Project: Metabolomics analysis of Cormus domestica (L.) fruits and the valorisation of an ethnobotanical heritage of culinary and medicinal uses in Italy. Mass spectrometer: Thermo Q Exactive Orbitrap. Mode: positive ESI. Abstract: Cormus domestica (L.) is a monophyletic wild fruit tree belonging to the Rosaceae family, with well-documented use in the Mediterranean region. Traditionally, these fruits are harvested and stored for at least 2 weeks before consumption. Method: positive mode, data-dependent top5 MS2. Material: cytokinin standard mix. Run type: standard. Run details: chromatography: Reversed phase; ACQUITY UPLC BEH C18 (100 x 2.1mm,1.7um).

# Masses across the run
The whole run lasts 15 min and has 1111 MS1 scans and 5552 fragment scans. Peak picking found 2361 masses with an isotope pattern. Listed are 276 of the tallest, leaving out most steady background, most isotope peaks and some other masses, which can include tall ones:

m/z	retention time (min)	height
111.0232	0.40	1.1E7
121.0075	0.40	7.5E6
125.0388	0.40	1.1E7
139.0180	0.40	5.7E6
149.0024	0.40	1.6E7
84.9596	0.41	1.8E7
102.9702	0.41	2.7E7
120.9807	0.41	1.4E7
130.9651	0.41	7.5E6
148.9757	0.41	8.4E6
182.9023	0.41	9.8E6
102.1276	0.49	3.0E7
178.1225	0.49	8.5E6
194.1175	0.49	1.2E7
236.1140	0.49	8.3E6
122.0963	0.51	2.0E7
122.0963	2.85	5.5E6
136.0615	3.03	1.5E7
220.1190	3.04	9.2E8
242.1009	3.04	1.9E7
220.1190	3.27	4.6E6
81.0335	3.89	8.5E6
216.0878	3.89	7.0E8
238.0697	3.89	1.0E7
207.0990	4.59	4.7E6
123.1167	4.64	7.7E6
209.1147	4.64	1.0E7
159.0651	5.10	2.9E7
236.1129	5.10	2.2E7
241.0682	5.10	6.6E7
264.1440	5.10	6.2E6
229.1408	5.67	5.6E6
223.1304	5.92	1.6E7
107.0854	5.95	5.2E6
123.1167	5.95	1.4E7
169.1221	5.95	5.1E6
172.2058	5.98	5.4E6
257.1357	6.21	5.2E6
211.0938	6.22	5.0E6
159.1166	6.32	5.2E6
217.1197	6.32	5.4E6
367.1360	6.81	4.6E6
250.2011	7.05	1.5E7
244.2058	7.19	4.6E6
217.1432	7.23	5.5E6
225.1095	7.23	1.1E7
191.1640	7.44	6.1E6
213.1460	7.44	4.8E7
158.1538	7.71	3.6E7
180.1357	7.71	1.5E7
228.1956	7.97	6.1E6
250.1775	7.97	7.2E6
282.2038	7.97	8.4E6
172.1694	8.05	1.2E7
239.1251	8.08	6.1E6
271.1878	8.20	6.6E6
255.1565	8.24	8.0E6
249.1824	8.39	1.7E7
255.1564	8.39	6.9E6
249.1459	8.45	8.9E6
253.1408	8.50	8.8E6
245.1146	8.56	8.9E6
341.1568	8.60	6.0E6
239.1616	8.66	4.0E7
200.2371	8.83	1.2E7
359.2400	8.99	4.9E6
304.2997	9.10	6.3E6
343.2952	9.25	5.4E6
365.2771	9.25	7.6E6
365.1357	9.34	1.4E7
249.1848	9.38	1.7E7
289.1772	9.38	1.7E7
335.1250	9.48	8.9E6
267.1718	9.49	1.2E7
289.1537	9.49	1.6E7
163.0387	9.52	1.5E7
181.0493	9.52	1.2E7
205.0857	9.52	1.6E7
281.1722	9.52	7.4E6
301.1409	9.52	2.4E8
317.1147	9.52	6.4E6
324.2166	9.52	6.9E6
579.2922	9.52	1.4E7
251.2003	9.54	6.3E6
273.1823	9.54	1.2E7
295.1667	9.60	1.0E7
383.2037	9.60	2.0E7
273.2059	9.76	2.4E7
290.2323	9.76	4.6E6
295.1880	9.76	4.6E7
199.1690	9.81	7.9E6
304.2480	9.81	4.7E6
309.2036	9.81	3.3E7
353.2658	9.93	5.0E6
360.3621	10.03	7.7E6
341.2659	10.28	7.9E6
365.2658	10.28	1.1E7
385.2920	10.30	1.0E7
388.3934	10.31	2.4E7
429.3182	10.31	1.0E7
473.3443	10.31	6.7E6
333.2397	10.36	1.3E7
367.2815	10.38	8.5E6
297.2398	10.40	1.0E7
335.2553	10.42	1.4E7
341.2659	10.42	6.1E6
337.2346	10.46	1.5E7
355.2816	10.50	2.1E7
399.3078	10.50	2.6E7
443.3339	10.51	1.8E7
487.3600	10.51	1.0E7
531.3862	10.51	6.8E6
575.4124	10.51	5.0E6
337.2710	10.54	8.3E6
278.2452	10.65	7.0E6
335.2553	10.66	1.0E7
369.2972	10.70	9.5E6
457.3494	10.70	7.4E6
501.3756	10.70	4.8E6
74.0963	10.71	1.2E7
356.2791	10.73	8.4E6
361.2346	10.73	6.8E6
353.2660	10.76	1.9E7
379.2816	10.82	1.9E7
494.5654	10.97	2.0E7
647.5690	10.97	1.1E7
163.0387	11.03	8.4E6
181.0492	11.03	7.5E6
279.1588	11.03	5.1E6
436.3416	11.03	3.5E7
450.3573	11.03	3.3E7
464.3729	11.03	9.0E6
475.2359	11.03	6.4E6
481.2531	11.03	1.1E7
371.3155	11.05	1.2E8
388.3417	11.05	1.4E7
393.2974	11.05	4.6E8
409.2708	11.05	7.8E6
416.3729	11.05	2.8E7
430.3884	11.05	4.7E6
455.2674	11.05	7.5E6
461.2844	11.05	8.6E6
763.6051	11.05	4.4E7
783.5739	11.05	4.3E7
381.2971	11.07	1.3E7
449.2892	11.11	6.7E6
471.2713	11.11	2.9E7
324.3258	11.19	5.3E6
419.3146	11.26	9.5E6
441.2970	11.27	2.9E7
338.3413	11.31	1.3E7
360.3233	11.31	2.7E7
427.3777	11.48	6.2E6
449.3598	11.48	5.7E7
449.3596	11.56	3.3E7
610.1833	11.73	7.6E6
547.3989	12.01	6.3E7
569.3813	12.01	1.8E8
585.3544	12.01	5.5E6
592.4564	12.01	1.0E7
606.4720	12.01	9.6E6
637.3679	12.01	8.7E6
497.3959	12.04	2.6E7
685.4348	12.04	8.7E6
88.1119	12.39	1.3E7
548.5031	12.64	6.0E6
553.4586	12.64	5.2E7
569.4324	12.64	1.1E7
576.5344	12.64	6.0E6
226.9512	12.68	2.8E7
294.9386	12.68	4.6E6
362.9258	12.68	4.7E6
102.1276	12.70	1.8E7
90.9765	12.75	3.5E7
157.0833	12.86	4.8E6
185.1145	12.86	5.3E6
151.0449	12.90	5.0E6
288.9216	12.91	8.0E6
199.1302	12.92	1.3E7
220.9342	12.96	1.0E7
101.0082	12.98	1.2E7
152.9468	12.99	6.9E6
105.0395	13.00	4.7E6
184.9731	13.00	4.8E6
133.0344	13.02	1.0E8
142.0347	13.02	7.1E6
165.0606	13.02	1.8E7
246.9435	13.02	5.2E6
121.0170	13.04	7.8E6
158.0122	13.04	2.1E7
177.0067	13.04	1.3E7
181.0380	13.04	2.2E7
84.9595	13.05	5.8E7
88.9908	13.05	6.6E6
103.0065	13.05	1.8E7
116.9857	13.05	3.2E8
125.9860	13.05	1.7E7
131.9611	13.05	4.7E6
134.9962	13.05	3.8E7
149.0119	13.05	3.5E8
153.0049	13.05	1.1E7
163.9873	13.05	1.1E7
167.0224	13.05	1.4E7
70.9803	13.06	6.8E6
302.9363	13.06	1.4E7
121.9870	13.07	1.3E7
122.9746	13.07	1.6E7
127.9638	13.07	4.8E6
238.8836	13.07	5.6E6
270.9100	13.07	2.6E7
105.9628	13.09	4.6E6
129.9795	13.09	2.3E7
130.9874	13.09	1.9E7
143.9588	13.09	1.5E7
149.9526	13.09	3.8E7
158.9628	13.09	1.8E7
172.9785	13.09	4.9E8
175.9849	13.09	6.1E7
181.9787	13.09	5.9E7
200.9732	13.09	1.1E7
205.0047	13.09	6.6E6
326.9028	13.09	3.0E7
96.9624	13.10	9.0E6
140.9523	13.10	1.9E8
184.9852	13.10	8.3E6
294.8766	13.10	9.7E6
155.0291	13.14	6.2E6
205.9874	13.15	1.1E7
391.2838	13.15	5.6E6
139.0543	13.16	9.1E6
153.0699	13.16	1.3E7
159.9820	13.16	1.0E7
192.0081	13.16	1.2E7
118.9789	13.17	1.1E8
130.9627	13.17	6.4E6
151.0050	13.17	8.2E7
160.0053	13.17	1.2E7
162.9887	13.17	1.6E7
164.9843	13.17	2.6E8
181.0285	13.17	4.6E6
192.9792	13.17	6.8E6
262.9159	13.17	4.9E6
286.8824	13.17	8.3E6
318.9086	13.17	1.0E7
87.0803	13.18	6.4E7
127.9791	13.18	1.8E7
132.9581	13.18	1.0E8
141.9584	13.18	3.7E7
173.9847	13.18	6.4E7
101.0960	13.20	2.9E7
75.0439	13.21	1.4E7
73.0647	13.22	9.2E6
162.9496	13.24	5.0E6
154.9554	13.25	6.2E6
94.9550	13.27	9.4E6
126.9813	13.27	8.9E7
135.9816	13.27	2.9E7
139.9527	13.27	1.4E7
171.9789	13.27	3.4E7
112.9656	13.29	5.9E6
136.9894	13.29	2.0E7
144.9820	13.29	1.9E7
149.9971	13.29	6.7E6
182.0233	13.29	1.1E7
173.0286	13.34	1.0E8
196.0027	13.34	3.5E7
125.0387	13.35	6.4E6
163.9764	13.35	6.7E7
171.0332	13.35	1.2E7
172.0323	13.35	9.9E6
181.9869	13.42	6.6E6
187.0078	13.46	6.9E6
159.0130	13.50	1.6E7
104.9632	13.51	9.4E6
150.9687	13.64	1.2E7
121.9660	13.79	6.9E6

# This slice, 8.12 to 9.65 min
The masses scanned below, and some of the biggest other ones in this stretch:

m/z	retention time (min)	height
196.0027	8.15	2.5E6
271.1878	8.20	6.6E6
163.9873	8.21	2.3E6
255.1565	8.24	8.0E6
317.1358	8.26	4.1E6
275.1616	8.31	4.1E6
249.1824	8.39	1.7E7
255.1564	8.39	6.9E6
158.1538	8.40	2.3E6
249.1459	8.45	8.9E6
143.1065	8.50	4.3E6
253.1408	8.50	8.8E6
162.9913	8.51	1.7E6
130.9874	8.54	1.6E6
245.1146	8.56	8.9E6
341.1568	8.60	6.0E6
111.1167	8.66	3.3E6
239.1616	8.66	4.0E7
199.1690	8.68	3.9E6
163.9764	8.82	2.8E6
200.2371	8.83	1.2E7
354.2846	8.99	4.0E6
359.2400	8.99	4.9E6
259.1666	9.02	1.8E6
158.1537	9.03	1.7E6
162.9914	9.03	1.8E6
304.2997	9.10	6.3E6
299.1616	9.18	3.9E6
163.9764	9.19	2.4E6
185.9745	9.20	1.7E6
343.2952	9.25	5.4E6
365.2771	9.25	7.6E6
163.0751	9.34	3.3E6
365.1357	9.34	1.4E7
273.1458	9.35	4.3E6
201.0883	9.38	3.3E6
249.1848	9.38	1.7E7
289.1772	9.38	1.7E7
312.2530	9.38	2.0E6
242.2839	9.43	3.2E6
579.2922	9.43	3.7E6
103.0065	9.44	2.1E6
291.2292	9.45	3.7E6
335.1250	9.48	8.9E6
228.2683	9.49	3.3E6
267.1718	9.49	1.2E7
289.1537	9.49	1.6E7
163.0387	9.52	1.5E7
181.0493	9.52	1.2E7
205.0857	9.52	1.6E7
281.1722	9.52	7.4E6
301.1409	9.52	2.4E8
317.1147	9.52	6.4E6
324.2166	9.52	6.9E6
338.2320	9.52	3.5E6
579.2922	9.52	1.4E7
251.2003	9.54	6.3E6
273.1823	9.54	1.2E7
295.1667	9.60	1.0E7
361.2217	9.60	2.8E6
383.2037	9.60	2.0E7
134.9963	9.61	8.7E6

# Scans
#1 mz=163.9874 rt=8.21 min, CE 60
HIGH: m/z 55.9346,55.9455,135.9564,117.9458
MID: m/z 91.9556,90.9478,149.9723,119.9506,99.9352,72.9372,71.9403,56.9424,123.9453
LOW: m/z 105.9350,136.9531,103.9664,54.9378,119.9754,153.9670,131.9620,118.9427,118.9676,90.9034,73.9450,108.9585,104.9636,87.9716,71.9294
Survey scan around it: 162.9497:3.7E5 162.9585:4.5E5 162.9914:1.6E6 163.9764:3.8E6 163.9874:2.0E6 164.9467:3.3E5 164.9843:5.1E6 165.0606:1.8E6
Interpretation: Likely inorganic or metal-containing ion. The spectrum may be mixed.

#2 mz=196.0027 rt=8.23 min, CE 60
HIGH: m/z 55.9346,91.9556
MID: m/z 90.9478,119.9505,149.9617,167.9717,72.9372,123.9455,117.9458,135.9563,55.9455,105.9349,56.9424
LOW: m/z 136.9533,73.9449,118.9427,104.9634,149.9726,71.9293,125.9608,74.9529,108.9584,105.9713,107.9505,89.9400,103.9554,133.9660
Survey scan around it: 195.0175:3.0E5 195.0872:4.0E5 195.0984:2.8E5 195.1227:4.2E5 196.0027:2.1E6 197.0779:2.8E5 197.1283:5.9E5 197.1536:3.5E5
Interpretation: Likely inorganic or metal-containing ion.

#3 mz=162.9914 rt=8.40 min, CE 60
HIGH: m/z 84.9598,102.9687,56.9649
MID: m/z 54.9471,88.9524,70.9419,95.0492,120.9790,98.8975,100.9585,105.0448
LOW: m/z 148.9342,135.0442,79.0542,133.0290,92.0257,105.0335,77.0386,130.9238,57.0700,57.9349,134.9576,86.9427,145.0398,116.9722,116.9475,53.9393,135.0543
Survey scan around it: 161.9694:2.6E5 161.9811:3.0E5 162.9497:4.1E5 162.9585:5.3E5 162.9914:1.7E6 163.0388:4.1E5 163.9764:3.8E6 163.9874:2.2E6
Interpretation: Likely inorganic or metal-containing ion. The spectrum may be mixed.

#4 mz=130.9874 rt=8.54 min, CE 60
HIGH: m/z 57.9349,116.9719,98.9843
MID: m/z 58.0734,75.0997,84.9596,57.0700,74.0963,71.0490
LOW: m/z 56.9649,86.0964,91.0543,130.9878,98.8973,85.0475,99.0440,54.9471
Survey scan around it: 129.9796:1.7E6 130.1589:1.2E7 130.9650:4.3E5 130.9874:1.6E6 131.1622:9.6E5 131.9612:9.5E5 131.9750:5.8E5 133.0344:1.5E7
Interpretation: Likely inorganic or metal-containing ion. The spectrum may be mixed.

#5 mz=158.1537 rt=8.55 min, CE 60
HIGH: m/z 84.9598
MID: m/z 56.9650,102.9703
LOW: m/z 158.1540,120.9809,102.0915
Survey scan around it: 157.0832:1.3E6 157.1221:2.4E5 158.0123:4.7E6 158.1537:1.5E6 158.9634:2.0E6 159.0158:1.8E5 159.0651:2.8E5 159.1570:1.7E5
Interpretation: Best ion formula, uncertain: C9H20NO+. The call may need more than this one scan. Much of the strong signal is not assigned to this ion. The spectrum may be mixed.

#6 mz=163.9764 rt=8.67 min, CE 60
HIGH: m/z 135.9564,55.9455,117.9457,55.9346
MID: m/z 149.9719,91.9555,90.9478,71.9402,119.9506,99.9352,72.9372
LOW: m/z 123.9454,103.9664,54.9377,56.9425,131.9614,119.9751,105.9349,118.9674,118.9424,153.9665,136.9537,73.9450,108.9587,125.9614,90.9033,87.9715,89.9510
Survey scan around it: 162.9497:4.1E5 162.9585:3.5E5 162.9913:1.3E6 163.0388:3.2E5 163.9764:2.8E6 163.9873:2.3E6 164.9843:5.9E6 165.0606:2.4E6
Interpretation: Likely inorganic or metal-containing ion. The spectrum may be mixed.

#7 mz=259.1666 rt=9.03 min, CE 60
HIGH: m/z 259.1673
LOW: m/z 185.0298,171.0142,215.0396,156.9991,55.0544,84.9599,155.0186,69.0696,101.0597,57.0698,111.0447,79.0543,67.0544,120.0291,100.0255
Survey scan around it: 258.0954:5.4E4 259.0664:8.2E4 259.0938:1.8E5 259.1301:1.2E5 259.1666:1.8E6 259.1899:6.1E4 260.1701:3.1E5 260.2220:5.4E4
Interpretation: No confident formula. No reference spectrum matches.

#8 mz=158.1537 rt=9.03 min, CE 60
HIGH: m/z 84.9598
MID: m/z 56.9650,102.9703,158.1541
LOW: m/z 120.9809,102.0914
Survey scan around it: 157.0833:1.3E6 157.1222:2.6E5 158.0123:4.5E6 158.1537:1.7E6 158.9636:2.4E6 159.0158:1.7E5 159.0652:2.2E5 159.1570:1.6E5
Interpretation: Best ion formula, uncertain: C9H20NO+. The call may need more than this one scan. Much of the strong signal is not assigned to this ion. The spectrum may be mixed.

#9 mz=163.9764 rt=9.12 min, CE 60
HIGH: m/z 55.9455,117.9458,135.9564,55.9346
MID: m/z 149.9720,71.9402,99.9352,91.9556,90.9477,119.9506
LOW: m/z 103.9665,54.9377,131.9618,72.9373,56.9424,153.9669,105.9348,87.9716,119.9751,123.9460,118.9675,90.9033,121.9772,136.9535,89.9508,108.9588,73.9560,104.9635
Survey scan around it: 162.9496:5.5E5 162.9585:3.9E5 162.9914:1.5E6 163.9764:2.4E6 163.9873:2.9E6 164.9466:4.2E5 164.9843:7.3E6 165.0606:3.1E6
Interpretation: Likely inorganic or metal-containing ion. The spectrum may be mixed.

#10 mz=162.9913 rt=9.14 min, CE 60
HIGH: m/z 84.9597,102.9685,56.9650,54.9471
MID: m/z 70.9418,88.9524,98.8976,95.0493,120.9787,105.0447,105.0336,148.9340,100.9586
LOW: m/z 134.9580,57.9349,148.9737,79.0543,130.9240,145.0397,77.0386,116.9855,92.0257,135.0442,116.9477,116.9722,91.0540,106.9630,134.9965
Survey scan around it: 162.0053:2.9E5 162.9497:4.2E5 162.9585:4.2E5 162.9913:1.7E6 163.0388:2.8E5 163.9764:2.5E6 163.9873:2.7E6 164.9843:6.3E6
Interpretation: Likely inorganic or metal-containing ion. The spectrum may be mixed.

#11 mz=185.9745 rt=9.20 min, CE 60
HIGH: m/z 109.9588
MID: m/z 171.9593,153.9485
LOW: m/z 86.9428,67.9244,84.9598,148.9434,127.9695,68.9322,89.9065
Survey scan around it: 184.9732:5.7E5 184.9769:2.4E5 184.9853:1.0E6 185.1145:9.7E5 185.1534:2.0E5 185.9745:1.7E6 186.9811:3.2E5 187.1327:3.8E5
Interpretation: Likely inorganic or metal-containing ion.

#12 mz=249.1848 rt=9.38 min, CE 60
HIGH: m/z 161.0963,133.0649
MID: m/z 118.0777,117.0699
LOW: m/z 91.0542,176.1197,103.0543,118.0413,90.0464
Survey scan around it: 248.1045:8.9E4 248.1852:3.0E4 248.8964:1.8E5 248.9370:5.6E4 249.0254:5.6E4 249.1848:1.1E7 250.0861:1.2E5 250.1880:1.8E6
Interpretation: Composition C16H25O2+; not identified further. Class: Organooxygen compounds.
Fragment ions:
91.0542 = C7H7+
103.0543 = C8H7+
117.0699 = C9H9+
118.0777 = C9H10+•
133.0649 = C9H9O+
161.0963 = C11H13O+ (C5H12O lost)

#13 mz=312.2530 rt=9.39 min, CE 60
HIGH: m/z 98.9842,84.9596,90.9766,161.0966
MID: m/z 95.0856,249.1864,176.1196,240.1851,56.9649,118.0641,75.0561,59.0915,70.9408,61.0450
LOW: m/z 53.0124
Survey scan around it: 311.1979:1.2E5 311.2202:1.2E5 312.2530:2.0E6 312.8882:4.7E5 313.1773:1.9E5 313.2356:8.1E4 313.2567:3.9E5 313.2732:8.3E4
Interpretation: Best ion formula, uncertain: C18H34NO3+. Another ion of the same compound would help confirm this. Much of the strong signal is not assigned to this ion.

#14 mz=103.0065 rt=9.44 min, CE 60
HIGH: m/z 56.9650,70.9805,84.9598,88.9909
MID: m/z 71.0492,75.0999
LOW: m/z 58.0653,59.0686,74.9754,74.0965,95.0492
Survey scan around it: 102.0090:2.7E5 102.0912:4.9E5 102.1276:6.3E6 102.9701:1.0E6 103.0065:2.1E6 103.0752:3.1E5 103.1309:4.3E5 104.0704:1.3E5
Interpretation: Reads as calcium adduct ion (CaC2H7O2+).

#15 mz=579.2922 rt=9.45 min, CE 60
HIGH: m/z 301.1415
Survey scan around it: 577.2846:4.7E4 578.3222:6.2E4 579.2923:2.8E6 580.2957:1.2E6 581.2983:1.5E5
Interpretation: Composition C32H44NaO8+; not identified further.
Fragment ions:
301.1415 = C16H22NaO4+

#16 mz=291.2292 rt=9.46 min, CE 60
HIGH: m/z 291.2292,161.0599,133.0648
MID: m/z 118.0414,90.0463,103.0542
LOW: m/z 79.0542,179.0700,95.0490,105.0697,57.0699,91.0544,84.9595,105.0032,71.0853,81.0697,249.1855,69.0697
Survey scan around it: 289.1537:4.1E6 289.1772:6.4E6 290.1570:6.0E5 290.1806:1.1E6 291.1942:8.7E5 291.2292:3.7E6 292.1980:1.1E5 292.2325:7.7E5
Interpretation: Composition C17H32NaO2+; not identified further. Another ion of the same compound would help confirm this.

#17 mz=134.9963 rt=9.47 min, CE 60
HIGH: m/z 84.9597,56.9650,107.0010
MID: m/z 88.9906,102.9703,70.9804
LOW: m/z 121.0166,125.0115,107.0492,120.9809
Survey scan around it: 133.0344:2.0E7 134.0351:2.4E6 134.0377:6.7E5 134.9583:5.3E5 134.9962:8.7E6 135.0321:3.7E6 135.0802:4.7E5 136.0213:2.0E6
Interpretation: Reads as calcium adduct ion (CaC2H7O4+).

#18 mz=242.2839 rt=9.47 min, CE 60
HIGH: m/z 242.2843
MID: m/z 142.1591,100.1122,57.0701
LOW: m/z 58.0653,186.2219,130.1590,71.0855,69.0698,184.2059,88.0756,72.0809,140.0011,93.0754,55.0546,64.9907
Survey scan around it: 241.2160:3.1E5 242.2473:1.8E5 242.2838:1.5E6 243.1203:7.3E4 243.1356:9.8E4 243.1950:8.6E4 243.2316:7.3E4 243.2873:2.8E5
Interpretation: Tentative: Tetrabutylammonium (C16H36N, [M]+), CCCC[N+](CCCC)(CCCC)CCCC, or a close isomer. Class: Organic nitrogen compounds > Organonitrogen compounds.
Fragment ions:
58.0653 = C3H8N+
72.0809 = C4H10N+
100.1122 = C6H14N+
130.1590 = C8H20N+
142.1591 = C9H20N+
184.2059 = C12H26N+ (C4H10 lost)
186.2219 = C12H28N+ (C4H8 lost)
242.2843 = C16H36N+ precursor

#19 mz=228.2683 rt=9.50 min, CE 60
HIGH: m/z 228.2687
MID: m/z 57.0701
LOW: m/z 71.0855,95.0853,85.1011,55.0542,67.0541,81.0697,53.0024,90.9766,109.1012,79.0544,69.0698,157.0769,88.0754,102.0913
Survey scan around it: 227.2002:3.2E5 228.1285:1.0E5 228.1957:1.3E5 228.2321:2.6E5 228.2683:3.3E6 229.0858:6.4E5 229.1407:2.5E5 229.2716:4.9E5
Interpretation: Composition C15H34N+; not identified further.
Fragment ions:
55.0542 = C4H7+
57.0701 = C4H9+
69.0698 = C5H9+
71.0855 = C5H11+
85.1011 = C6H13+
228.2687 = C15H34N+ precursor

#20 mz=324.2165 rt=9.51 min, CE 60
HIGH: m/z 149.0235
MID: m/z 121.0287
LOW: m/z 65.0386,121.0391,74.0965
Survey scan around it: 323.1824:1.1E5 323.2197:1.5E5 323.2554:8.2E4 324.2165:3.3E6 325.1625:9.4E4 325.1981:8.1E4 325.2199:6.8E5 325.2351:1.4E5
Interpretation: Composition C18H30NO4+; not identified further. Class: Benzene and substituted derivatives.
Fragment ions:
65.0386 = C5H5+
121.0287 = C7H5O2+
149.0235 = C8H5O3+

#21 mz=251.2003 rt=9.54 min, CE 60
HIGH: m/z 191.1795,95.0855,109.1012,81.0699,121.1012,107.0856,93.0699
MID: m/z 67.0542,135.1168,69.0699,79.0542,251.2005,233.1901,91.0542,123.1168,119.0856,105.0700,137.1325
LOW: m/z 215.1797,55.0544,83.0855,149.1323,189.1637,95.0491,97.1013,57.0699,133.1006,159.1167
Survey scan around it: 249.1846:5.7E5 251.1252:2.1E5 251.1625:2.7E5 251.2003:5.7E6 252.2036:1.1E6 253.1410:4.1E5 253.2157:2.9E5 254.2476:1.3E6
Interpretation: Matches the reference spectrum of Sclareolide. Formula C16H26O2, ion [M+H]+, structure CC1(C)CCCC2(C)C1CCC1(C)OC(=O)CC12.
Fragment ions:
55.0544 = C4H7+
57.0699 = C4H9+
67.0542 = C5H7+
69.0699 = C5H9+
79.0542 = C6H7+
81.0699 = C6H9+
83.0855 = C6H11+
91.0542 = C7H7+
93.0699 = C7H9+
95.0855 = C7H11+
97.1013 = C7H13+
105.0700 = C8H9+
107.0856 = C8H11+
109.1012 = C8H13+
119.0856 = C9H11+
121.1012 = C9H13+
123.1168 = C9H15+
133.1006 = C10H13+
135.1168 = C10H15+
137.1325 = C10H17+
149.1323 = C11H17+
189.1637 = C14H21+ (C2H6O2 lost)
191.1795 = C14H23+ (C2H4O2 lost)
215.1797 = C16H23+ (2 H2O lost)
233.1901 = C16H25O+ (H2O lost)
251.2005 = C16H27O2+ precursor

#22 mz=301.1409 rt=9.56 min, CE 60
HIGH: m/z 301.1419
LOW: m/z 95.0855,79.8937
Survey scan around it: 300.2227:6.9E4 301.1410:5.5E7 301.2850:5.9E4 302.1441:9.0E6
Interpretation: Best ion formula, uncertain: C16H22NaO4+. A better scan would help confirm this.
Fragment ions:
95.0855 = C7H11+
301.1419 = C16H22NaO4+ precursor

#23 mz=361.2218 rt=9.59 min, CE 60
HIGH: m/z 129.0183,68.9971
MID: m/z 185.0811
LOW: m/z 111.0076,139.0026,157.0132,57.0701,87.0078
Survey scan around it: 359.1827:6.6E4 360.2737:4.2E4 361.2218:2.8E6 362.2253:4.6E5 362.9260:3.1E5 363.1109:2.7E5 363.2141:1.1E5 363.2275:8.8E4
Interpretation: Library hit: Tributyl citrate; C18H32O7; [M+H]+; CCCCOC(=O)CC(O)(CC(=O)OCCCC)C(=O)OCCCC. (Organic acids and derivatives > Carboxylic acids and derivatives).
Fragment ions:
57.0701 = C4H9+ from *CCCC
68.9971 = C3HO2+
87.0078 = C3H3O3+
111.0076 = C5H3O3+
129.0183 = C5H5O4+
157.0132 = C6H5O5+
185.0811 = C9H13O4+

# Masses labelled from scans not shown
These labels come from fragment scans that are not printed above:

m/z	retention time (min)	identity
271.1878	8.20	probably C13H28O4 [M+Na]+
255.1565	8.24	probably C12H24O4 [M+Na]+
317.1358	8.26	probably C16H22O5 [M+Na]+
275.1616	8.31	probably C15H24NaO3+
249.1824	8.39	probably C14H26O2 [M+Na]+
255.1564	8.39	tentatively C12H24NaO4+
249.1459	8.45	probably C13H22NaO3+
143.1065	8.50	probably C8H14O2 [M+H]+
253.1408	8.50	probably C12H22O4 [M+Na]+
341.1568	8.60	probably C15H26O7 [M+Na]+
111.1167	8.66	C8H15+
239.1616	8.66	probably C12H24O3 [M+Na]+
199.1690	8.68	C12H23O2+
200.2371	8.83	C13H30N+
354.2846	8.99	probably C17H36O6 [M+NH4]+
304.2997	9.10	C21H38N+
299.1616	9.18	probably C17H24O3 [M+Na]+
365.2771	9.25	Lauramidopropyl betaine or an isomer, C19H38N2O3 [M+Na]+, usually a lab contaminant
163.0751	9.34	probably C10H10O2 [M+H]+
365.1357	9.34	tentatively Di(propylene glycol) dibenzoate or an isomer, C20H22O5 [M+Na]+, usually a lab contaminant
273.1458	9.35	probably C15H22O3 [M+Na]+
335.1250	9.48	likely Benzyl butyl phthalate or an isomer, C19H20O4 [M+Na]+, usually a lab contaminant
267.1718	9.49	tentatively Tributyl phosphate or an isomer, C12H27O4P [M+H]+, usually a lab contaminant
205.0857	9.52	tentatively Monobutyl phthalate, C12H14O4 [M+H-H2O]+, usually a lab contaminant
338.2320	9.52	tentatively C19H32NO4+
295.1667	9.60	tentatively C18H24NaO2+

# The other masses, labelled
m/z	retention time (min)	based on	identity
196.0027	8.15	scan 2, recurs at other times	probably an inorganic or metal-containing ion (perhaps background, or a peak's tail)
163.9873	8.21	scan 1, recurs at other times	probably an inorganic or metal-containing ion (perhaps background, or a peak's tail)
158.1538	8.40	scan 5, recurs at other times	tentatively C9H20NO+ (the spectrum may be mixed) (perhaps background, or a peak's tail)
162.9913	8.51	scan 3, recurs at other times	probably an inorganic or metal-containing ion (perhaps background, or a peak's tail)
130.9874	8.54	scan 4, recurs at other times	probably an inorganic or metal-containing ion (perhaps background, or a peak's tail)
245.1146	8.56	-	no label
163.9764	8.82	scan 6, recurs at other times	probably an inorganic or metal-containing ion (perhaps background, or a peak's tail)
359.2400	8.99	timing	probably [M+Na]+ of the molecule that gives 354.2846 (C17H36O6)
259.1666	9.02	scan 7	no label
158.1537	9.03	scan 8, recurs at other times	tentatively C9H20NO+ (the spectrum may be mixed) (perhaps background, or a peak's tail)
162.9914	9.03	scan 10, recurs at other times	probably an inorganic or metal-containing ion (perhaps background, or a peak's tail)
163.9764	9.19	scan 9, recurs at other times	probably an inorganic or metal-containing ion (perhaps background, or a peak's tail)
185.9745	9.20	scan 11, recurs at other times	probably an inorganic or metal-containing ion (perhaps background, or a peak's tail)
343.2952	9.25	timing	probably [M+H]+ of the molecule that gives 365.2771 (Lauramidopropyl betaine or an isomer), usually a lab contaminant
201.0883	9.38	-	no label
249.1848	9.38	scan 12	C16H25O2+
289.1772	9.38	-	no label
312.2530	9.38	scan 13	tentatively C18H34NO3+ (the spectrum may be mixed)
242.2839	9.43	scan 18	tentatively Tetrabutylammonium or an isomer, C16H36N [M]+, usually a lab contaminant
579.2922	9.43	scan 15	C32H44NaO8+
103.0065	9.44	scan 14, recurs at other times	probably a calcium adduct ion (perhaps background, or a peak's tail)
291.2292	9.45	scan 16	probably C17H32NaO2+
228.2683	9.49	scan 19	C15H34N+
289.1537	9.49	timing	probably [M+Na]+ of the molecule that gives 267.1718 (tentatively Tributyl phosphate or an isomer), usually a lab contaminant
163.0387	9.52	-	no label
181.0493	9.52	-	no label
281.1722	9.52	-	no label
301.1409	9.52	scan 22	tentatively C16H22NaO4+, which with 317.1147 and 579.2922 fits [M+Na]+ of C16H22O4
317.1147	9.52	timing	probably [M+K]+ of the molecule that gives 301.1409 (tentatively C16H22O4)
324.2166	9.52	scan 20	C18H30NO4+
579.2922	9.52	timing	probably [2M+Na]+ of the molecule that gives 301.1409 (tentatively C16H22O4)
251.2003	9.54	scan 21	putatively Sclareolide, C16H26O2 [M+H]+
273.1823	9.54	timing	probably [M+Na]+ of the molecule that gives 251.2003 (putatively Sclareolide)
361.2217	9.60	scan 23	putatively Tributyl citrate, C18H32O7 [M+H]+, usually a lab contaminant
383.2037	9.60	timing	probably [M+Na]+ of the molecule that gives 361.2217 (putatively Tributyl citrate), usually a lab contaminant
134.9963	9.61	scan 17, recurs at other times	probably a calcium adduct ion (perhaps background, or a peak's tail)

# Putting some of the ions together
- At 8.99 min, 2 masses probably come from one molecule, C17H36O6: 354.2846 [M+NH4]+ and 359.2400 [M+Na]+.
- At 9.25 min, 2 masses probably come from one molecule, Lauramidopropyl betaine or an isomer (C19H38N2O3), usually a lab contaminant: 365.2771 [M+Na]+ and 343.2952 [M+H]+.
- At 9.49 min, 2 masses probably come from one molecule, tentatively Tributyl phosphate or an isomer (C12H27O4P), usually a lab contaminant: 267.1718 [M+H]+ and 289.1537 [M+Na]+.
- At 9.52 min, 3 masses probably come from one molecule, C16H22O4: 301.1409 [M+Na]+, 317.1147 [M+K]+ and 579.2922 [2M+Na]+.
- At 9.54 min, 2 masses probably come from one molecule, putatively Sclareolide (C16H26O2): 251.2003 [M+H]+ and 273.1823 [M+Na]+.
- At 9.60 min, 2 masses probably come from one molecule, putatively Tributyl citrate (C18H32O7), usually a lab contaminant: 361.2217 [M+H]+ and 383.2037 [M+Na]+.